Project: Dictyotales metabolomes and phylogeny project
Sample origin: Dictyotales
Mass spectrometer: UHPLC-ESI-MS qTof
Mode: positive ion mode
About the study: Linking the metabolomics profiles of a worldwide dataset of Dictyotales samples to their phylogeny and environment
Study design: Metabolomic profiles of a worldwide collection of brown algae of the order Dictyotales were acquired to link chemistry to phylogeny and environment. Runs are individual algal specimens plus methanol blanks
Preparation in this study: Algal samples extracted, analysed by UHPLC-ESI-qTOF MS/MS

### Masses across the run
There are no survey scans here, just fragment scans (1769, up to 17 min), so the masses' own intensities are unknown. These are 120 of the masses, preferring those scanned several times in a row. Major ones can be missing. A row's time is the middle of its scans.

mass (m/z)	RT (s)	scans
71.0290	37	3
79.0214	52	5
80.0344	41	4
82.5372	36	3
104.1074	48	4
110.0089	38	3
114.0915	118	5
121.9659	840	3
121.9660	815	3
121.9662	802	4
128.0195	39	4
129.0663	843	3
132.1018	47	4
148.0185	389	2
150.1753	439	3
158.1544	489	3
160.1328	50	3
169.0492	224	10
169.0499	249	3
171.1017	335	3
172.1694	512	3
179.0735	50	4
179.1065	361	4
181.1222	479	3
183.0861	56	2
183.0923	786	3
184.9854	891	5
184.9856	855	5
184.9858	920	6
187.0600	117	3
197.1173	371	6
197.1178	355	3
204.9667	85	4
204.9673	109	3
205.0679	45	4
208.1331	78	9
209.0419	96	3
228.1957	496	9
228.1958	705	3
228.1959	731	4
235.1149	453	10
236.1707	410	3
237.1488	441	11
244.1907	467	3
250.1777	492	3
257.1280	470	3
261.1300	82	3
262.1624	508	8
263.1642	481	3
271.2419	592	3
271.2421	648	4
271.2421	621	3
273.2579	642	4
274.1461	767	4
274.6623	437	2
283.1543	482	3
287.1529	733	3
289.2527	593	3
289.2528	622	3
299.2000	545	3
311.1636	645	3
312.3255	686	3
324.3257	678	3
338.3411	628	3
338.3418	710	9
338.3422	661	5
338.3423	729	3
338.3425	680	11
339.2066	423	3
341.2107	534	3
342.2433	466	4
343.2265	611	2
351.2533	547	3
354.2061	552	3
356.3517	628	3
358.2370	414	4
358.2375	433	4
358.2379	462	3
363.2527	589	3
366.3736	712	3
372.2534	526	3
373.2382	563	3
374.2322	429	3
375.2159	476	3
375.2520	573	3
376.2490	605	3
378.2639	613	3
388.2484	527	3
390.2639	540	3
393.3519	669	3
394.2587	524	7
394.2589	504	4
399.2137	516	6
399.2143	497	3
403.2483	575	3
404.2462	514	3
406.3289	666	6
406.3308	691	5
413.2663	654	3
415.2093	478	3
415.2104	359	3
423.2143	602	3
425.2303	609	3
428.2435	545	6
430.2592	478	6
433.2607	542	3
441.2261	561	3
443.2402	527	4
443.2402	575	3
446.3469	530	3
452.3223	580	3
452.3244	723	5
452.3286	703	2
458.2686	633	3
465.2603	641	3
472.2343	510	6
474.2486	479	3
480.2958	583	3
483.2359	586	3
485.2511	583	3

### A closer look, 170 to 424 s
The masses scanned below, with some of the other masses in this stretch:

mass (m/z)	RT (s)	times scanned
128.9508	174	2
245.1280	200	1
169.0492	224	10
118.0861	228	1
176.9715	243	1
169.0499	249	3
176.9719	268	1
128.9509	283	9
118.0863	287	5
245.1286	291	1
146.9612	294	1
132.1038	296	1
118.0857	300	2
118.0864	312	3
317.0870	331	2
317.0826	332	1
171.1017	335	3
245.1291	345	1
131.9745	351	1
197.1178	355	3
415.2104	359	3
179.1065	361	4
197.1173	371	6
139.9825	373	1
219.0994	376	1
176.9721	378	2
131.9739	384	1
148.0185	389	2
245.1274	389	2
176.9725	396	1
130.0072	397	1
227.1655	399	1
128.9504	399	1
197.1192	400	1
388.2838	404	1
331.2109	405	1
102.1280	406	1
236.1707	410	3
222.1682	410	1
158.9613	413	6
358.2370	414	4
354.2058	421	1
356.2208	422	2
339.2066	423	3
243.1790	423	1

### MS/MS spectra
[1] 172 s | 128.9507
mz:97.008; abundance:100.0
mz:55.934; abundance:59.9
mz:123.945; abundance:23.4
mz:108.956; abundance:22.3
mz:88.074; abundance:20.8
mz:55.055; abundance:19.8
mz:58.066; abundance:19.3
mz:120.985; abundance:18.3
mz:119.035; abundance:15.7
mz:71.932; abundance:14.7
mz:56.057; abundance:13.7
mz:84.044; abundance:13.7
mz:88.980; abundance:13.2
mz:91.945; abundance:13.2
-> Best ion formula, uncertain: C2H3Cl2O2+. A better scan would help confirm this. Much of the strong signal is not assigned to this ion.

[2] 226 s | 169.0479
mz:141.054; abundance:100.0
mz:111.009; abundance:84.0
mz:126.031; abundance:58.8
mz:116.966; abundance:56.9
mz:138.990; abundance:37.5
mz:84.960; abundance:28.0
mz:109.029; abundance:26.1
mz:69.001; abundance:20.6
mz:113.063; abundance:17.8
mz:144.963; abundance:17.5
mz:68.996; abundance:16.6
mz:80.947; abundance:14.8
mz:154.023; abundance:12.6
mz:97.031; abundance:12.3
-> Neutral losses: CO to 141.054. No confident formula. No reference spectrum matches.

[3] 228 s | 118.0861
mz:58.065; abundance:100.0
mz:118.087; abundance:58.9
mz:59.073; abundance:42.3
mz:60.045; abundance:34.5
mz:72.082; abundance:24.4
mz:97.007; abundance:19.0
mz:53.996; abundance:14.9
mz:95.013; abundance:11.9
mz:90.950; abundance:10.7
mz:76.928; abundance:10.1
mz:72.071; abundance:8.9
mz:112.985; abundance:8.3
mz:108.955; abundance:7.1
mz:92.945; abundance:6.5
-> Composition C5H12NO2+; not identified further. Estimated probability 1.00.
Assigned peaks:
- 118.087: precursor
- 60.045: C2H6NO+ loss of C3H6O
- 58.065: C3H8N+ loss of C2H4O2

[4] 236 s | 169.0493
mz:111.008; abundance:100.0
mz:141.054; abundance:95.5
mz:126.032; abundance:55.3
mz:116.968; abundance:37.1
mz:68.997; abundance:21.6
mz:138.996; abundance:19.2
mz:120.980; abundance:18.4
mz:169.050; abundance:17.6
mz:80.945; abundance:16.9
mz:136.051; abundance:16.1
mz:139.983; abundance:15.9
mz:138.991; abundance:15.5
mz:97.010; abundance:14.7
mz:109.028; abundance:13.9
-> Composition C8H9O4+; not identified further. Estimated probability 0.96.
Chance of each structure for C8H8O4 [M+H]+:
- 4,5-dimethoxycyclohexa-3,5-diene-1,2-dione, COC1=CC(=O)C(=O)C=C1OC, p=0.05
- 5-Hydroxyvanillin, COc1cc(C=O)cc(O)c1O, p=0.04
- 2,6-Dimethoxyquinone, COC1=CC(=O)C=C(OC)C1=O, p=0.04
- none of these, p=0.87
Assigned peaks:
- 169.050: precursor
- 141.054: C7H9O3+ loss of CO
- 126.032: C6H6O3+•
- 111.008: C5H3O3+ loss of C3H6O
- 109.028: C6H5O2+ loss of C2H4O2
- 68.997: C3HO2+

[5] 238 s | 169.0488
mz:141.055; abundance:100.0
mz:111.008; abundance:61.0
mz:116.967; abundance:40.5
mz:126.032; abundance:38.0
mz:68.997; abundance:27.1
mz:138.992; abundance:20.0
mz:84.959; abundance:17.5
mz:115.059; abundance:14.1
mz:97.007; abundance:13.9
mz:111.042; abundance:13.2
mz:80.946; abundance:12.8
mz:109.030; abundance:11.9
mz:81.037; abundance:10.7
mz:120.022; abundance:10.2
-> Composition C8H9O4+; not identified further. Estimated probability 0.97.
Chance of each structure for C8H8O4 [M+H]+:
- 3-hydroxy-4-methoxy-6-oxocyclohexa-2,4-diene-1-carbaldehyde, COC1=CC(=O)C(C=O)C=C1O, p=0.04
- Citreopyrone C, COc1cc(=O)oc(C=O)c1C, p=0.03
- 2-hydroxy-5-methoxy-3-methylcyclohexa-2,5-diene-1,4-dione, COC1=CC(=O)C(O)=C(C)C1=O, p=0.03
- none of these, p=0.90
Assigned peaks:
- 141.055: C7H9O3+ loss of CO
- 126.032: C6H6O3+•
- 111.008: C5H3O3+ loss of C3H6O
- 68.997: C3HO2+

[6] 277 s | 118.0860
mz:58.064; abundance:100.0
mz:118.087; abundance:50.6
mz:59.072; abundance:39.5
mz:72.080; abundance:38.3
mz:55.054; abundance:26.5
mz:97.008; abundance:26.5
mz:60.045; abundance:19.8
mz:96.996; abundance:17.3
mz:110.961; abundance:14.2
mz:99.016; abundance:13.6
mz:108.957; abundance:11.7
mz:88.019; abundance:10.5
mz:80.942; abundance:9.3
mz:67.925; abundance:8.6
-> Composition C5H12NO2+; not identified further. Estimated probability 1.00.
Assigned peaks:
- 118.087: precursor
- 72.080: C4H10N+ loss of CH2O2
- 60.045: C2H6NO+ loss of C3H6O
- 58.064: C3H8N+ loss of C2H4O2
- 55.054: C4H7+ loss of CH5NO2

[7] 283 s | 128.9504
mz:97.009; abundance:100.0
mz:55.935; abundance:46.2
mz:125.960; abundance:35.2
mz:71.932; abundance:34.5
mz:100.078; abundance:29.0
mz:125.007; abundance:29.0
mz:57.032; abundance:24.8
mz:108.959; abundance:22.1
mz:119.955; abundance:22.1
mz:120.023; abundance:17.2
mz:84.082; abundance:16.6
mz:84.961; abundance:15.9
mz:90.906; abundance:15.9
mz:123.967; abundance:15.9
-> Neutral losses: CO2 to 84.961. No confident formula. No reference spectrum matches.

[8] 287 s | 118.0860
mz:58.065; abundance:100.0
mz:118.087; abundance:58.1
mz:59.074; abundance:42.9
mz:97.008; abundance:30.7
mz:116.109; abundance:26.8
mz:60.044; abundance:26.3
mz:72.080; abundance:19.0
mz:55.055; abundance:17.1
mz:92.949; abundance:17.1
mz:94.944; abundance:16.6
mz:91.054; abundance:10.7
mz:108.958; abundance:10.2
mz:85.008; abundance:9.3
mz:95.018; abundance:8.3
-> Composition C5H12NO2+; not identified further. Estimated probability 1.00.
Assigned peaks:
- 118.087: precursor
- 72.080: C4H10N+ loss of CH2O2
- 60.044: C2H6NO+ loss of C3H6O
- 58.065: C3H8N+ loss of C2H4O2
- 55.055: C4H7+ loss of CH5NO2

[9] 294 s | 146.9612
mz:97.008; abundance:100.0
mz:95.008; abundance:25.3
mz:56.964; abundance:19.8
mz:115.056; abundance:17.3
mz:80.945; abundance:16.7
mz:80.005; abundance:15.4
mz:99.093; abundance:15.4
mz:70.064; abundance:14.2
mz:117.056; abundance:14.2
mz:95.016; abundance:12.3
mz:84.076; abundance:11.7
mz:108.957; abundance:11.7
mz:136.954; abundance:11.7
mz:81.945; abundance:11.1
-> No confident formula. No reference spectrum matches.

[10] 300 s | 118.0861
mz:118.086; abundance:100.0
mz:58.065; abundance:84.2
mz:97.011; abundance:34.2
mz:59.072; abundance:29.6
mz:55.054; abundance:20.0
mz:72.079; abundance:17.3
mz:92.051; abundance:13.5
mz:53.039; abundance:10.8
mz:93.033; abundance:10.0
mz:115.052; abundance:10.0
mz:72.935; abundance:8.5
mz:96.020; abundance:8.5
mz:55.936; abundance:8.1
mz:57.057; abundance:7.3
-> Composition C5H12NO2+; not identified further. Estimated probability 1.00.
Assigned peaks:
- 118.086: precursor
- 58.065: C3H8N+ loss of C2H4O2
- 55.054: C4H7+ loss of CH5NO2
- 53.039: C4H5+

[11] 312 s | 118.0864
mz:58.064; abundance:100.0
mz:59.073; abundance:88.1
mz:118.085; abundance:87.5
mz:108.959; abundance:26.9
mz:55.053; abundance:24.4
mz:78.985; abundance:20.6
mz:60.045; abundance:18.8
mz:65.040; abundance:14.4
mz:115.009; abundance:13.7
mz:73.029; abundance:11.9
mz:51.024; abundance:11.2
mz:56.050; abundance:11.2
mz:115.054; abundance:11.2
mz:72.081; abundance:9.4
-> Composition C5H12NO2+; not identified further. Estimated probability 0.99.
Assigned peaks:
- 118.085: precursor
- 73.029: C3H5O2+ loss of C2H7N
- 72.081: C4H10N+ loss of CH2O2
- 60.045: C2H6NO+ loss of C3H6O
- 58.064: C3H8N+ loss of C2H4O2
- 56.050: C3H6N+ loss of C2H6O2
- 51.024: C4H3+

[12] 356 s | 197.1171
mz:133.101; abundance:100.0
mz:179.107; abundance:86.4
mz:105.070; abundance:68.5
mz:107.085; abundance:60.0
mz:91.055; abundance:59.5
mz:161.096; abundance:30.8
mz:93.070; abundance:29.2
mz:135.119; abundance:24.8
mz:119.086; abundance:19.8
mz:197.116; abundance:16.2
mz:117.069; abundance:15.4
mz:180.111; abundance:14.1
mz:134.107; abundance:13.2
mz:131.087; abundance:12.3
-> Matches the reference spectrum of Loliolide. Formula C11H16O3, ion [M+H]+, structure CC1(C)CC(O)CC2(C)OC(=O)C=C12.
Assigned peaks:
- 197.116: precursor
- 179.107: C11H15O2+ loss of H2O
- 161.096: C11H13O+ loss of 2 H2O
- 133.101: C10H13+ loss of CH2O2 + H2O
- 119.086: C9H11+ loss of C2H6O3
- 107.085: C8H11+ loss of C3H6O3
- 105.070: C8H9+ loss of C3H8O3
- 93.070: C7H9+
- 91.055: C7H7+

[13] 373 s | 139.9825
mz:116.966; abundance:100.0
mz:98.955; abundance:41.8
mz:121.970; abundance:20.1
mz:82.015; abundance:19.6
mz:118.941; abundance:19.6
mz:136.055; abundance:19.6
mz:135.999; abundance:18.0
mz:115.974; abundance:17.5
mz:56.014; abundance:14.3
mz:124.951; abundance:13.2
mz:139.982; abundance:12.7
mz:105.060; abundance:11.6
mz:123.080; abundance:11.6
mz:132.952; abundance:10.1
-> Reads as inorganic or metal-containing ion. Estimated probability 0.65.

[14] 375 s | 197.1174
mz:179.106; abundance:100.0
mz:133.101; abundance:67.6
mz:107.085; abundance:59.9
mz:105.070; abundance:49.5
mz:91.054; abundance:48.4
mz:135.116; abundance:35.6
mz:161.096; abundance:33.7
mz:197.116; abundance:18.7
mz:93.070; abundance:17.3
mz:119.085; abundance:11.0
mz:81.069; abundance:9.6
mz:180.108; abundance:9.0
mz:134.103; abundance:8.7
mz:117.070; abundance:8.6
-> Loliolide, C11H16O3, [M+H]+, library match (level 2). SMILES CC1(C)CC(O)CC2(C)OC(=O)C=C12.
Assigned peaks:
- 197.116: precursor
- 179.106: C11H15O2+ loss of H2O
- 161.096: C11H13O+ loss of 2 H2O
- 135.116: C10H15+ loss of CH2O3
- 133.101: C10H13+ loss of CH2O2 + H2O
- 119.085: C9H11+ loss of C2H6O3
- 117.070: C9H9+
- 107.085: C8H11+ loss of C3H6O3
- 105.070: C8H9+ loss of C3H8O3
- 93.070: C7H9+
- 91.054: C7H7+
- 81.069: C6H9+

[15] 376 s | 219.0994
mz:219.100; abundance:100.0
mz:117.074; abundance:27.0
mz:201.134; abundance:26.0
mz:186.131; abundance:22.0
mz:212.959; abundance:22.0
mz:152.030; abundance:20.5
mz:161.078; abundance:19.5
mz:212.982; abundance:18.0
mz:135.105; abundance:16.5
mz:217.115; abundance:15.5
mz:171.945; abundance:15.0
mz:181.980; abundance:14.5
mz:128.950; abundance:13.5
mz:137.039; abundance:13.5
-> Comes out with scan 14, and the two masses fit one molecule, C11H16O3, as [M+H]+ there and [M+Na]+ here. The ion is then C11H16NaO3+.

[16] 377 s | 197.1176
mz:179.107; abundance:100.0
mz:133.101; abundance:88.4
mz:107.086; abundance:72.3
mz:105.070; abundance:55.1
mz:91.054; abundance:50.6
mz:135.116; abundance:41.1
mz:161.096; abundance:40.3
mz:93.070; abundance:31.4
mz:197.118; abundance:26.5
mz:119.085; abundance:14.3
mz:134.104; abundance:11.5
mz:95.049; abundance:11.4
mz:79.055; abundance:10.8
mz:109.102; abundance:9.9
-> Putatively Loliolide (C11H16O3, [M+H]+): CC1(C)CC(O)CC2(C)OC(=O)C=C12.
Assigned peaks:
- 197.118: precursor
- 179.107: C11H15O2+ loss of H2O
- 161.096: C11H13O+ loss of 2 H2O
- 135.116: C10H15+ loss of CH2O3
- 133.101: C10H13+ loss of CH2O2 + H2O
- 119.085: C9H11+ loss of C2H6O3
- 109.102: C8H13+ loss of C3H4O3
- 107.086: C8H11+ loss of C3H6O3
- 105.070: C8H9+ loss of C3H8O3
- 95.049: C6H7O+
- 93.070: C7H9+
- 91.054: C7H7+
- 79.055: C6H7+

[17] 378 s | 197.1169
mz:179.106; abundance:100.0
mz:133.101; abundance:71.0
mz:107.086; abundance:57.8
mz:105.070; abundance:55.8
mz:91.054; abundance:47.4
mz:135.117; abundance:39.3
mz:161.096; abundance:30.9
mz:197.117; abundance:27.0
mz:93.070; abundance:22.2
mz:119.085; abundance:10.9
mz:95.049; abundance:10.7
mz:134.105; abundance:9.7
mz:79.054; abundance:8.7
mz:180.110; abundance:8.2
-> Putatively Loliolide (C11H16O3, [M+H]+): CC1(C)CC(O)CC2(C)OC(=O)C=C12.
Assigned peaks:
- 197.117: precursor
- 179.106: C11H15O2+ loss of H2O
- 161.096: C11H13O+ loss of 2 H2O
- 135.117: C10H15+ loss of CH2O3
- 133.101: C10H13+ loss of CH2O2 + H2O
- 119.085: C9H11+ loss of C2H6O3
- 107.086: C8H11+ loss of C3H6O3
- 105.070: C8H9+ loss of C3H8O3
- 95.049: C6H7O+
- 93.070: C7H9+
- 91.054: C7H7+
- 79.054: C6H7+

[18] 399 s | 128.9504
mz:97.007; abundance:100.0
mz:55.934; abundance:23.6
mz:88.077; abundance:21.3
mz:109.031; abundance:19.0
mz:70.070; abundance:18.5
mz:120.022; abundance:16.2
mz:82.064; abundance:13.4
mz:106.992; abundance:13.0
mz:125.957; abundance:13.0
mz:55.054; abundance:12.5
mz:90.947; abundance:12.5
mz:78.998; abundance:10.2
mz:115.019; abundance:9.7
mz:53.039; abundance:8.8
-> Best ion formula, uncertain: C2H3Cl2O2+. Much of the strong signal is not assigned to this ion.

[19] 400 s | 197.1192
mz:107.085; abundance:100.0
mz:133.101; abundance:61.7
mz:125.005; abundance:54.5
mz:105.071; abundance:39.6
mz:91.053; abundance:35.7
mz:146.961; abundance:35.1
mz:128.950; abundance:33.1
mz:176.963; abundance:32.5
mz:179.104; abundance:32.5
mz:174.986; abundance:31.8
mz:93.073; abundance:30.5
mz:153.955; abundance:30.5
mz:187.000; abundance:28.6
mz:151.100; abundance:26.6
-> Fragments with one fitting formula: 105.071 C8H9+. No confident formula. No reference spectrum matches.

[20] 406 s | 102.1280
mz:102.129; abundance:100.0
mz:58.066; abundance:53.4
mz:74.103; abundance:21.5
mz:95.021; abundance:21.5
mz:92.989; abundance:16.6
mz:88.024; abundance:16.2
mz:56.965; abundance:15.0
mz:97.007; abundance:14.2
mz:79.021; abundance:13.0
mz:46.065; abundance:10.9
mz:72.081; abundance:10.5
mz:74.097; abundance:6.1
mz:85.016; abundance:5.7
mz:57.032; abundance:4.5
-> Best ion formula, uncertain: C6H16N+.

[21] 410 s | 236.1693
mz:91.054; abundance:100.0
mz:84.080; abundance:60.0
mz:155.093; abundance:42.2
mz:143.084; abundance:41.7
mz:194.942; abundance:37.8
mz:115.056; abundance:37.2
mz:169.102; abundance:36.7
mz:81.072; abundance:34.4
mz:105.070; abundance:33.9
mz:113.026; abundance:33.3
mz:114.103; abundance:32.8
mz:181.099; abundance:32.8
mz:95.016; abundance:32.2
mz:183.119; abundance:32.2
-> No confident formula. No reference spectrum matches.

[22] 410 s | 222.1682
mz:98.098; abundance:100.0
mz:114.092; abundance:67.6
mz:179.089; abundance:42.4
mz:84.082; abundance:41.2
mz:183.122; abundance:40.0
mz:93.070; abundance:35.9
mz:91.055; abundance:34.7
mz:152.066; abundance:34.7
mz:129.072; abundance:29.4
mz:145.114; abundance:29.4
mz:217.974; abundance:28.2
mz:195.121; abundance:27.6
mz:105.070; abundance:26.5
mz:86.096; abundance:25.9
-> Fragments with one fitting formula: 86.096 C5H12N+. Possible markers: 86.096 (leucine or isoleucine immonium). No confident formula. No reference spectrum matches.

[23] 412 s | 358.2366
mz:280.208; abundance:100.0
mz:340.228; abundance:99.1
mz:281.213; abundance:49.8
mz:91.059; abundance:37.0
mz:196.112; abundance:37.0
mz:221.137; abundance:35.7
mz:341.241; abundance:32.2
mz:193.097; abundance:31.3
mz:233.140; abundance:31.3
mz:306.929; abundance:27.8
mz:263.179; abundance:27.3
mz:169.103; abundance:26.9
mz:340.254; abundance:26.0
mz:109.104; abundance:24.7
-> Best ion formula, uncertain: C22H32NO3+.

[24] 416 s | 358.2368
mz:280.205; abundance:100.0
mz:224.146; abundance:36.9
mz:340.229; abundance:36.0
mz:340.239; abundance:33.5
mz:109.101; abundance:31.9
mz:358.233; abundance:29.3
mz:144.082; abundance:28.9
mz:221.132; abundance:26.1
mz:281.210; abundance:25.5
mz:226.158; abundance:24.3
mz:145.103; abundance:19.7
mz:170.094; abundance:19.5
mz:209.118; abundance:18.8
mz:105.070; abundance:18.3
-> Composition C22H32NO3+; not identified further. Estimated probability 0.94.
Chance of each structure for C22H31NO3 [M+H]+:
- Epostane, CC1(O)CCC2C3CCC45OC4(C)C(O)=C(C#N)CC5(C)C3CCC21C, p=0.09
- Songorine, C=C1C2CC3(C1O)C1CC4C5(C)CCC(O)C4(C1N(CC)C5)C3CC2=O, p=0.08
- CC(=O)OC1CCC2(C)C(=CCC3C2CCC2(C)C3CCC2(O)C#N)C1, p=0.05
- CC(=O)OC1CCCC2(C)C1=CCC1C2CCC2(C)C1CCC2(O)C#N, p=0.03
- none of these, p=0.75
Assigned peaks:
- 340.229: C22H30NO2+ loss of H2O
- 280.205: C20H26N+ loss of C2H6O3
- 226.158: C16H20N+
- 209.118: C12H17O3+
- 144.082: C10H10N+
- 109.101: C8H13+
- 105.070: C8H9+

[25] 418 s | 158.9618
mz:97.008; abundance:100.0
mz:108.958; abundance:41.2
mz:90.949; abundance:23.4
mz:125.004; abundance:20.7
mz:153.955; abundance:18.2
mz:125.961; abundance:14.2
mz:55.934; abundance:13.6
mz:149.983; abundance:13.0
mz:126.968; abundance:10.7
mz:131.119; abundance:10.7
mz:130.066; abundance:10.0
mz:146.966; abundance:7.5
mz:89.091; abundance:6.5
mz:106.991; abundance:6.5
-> Reads as salt cluster ion. Estimated probability 0.80.

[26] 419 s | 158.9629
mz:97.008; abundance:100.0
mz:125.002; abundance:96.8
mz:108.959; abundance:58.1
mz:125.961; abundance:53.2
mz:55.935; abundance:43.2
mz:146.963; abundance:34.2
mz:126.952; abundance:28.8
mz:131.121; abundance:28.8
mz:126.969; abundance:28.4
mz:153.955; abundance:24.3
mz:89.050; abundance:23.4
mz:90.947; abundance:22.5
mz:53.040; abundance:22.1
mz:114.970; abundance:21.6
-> No confident formula. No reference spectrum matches.

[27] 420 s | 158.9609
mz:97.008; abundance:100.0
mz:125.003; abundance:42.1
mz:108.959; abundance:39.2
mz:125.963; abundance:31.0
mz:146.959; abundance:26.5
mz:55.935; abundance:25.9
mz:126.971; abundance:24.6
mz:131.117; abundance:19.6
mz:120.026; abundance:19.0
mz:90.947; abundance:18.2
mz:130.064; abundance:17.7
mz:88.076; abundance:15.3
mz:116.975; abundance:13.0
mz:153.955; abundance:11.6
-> Reads as inorganic or metal-containing ion. Estimated probability 0.80.

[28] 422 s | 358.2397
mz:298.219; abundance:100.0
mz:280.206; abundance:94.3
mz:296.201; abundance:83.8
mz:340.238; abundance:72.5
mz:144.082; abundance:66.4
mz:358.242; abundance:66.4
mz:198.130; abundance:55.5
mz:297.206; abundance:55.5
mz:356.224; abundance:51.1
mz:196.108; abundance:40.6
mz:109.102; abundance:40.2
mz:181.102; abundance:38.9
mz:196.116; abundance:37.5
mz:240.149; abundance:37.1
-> Neutral losses: C2H4O2 to 298.219. Fragments with one fitting formula: 109.102 C8H13+. No confident formula. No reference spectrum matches.

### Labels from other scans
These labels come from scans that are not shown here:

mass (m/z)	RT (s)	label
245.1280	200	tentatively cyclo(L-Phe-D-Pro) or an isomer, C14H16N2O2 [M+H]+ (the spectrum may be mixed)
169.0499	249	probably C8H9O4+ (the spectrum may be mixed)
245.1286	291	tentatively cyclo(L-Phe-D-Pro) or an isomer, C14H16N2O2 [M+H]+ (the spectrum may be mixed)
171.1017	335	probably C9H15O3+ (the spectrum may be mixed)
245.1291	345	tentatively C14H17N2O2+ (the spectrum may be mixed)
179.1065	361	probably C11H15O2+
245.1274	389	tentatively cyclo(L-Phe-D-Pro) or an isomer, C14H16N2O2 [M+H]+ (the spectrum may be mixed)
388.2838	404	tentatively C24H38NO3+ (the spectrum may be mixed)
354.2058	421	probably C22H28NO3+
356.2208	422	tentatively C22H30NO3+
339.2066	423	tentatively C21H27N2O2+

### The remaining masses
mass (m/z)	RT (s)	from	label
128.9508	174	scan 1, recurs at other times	tentatively C2H3Cl2O2+ (the spectrum may be mixed) (perhaps background, or a peak's tail)
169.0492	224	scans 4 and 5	C8H9O4+
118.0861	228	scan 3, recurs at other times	C5H12NO2+ (perhaps background, or a peak's tail)
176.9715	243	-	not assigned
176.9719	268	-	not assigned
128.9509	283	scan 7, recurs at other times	not assigned (perhaps background, or a peak's tail)
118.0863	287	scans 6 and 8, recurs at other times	C5H12NO2+ (perhaps background, or a peak's tail)
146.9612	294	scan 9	not assigned
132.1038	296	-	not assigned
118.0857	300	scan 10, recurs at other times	C5H12NO2+ (perhaps background, or a peak's tail)
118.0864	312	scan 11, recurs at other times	C5H12NO2+ (perhaps background, or a peak's tail)
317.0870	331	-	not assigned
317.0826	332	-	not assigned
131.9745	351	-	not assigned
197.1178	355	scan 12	putatively Loliolide, C11H16O3 [M+H]+
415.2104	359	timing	probably [2M+Na]+ of the molecule that gives 197.1178 (putatively Loliolide)
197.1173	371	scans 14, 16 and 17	putatively Loliolide, C11H16O3 [M+H]+
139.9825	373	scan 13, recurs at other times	probably an inorganic or metal-containing ion (perhaps background, or a peak's tail)
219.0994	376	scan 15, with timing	probably [M+Na]+ of the molecule that gives 197.1173 (putatively Loliolide)
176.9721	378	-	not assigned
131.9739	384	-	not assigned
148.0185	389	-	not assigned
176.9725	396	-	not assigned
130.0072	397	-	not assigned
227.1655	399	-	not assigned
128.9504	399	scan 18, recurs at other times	tentatively C2H3Cl2O2+ (the spectrum may be mixed) (perhaps background, or a peak's tail)
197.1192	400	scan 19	not assigned
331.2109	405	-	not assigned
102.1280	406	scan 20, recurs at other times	tentatively C6H16N+ (perhaps background, or a peak's tail)
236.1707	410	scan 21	not assigned
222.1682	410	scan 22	not assigned
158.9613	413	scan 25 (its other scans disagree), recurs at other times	probably a salt cluster ion (perhaps background, or a peak's tail)
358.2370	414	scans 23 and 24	tentatively C22H32NO3+
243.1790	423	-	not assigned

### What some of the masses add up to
- At 355 s, 2 masses probably come from one molecule, putatively Loliolide (C11H16O3): 197.1178 [M+H]+ and 415.2104 [2M+Na]+.
- At 371 s, 2 masses probably come from one molecule, putatively Loliolide (C11H16O3): 197.1173 [M+H]+ and 219.0994 [M+Na]+.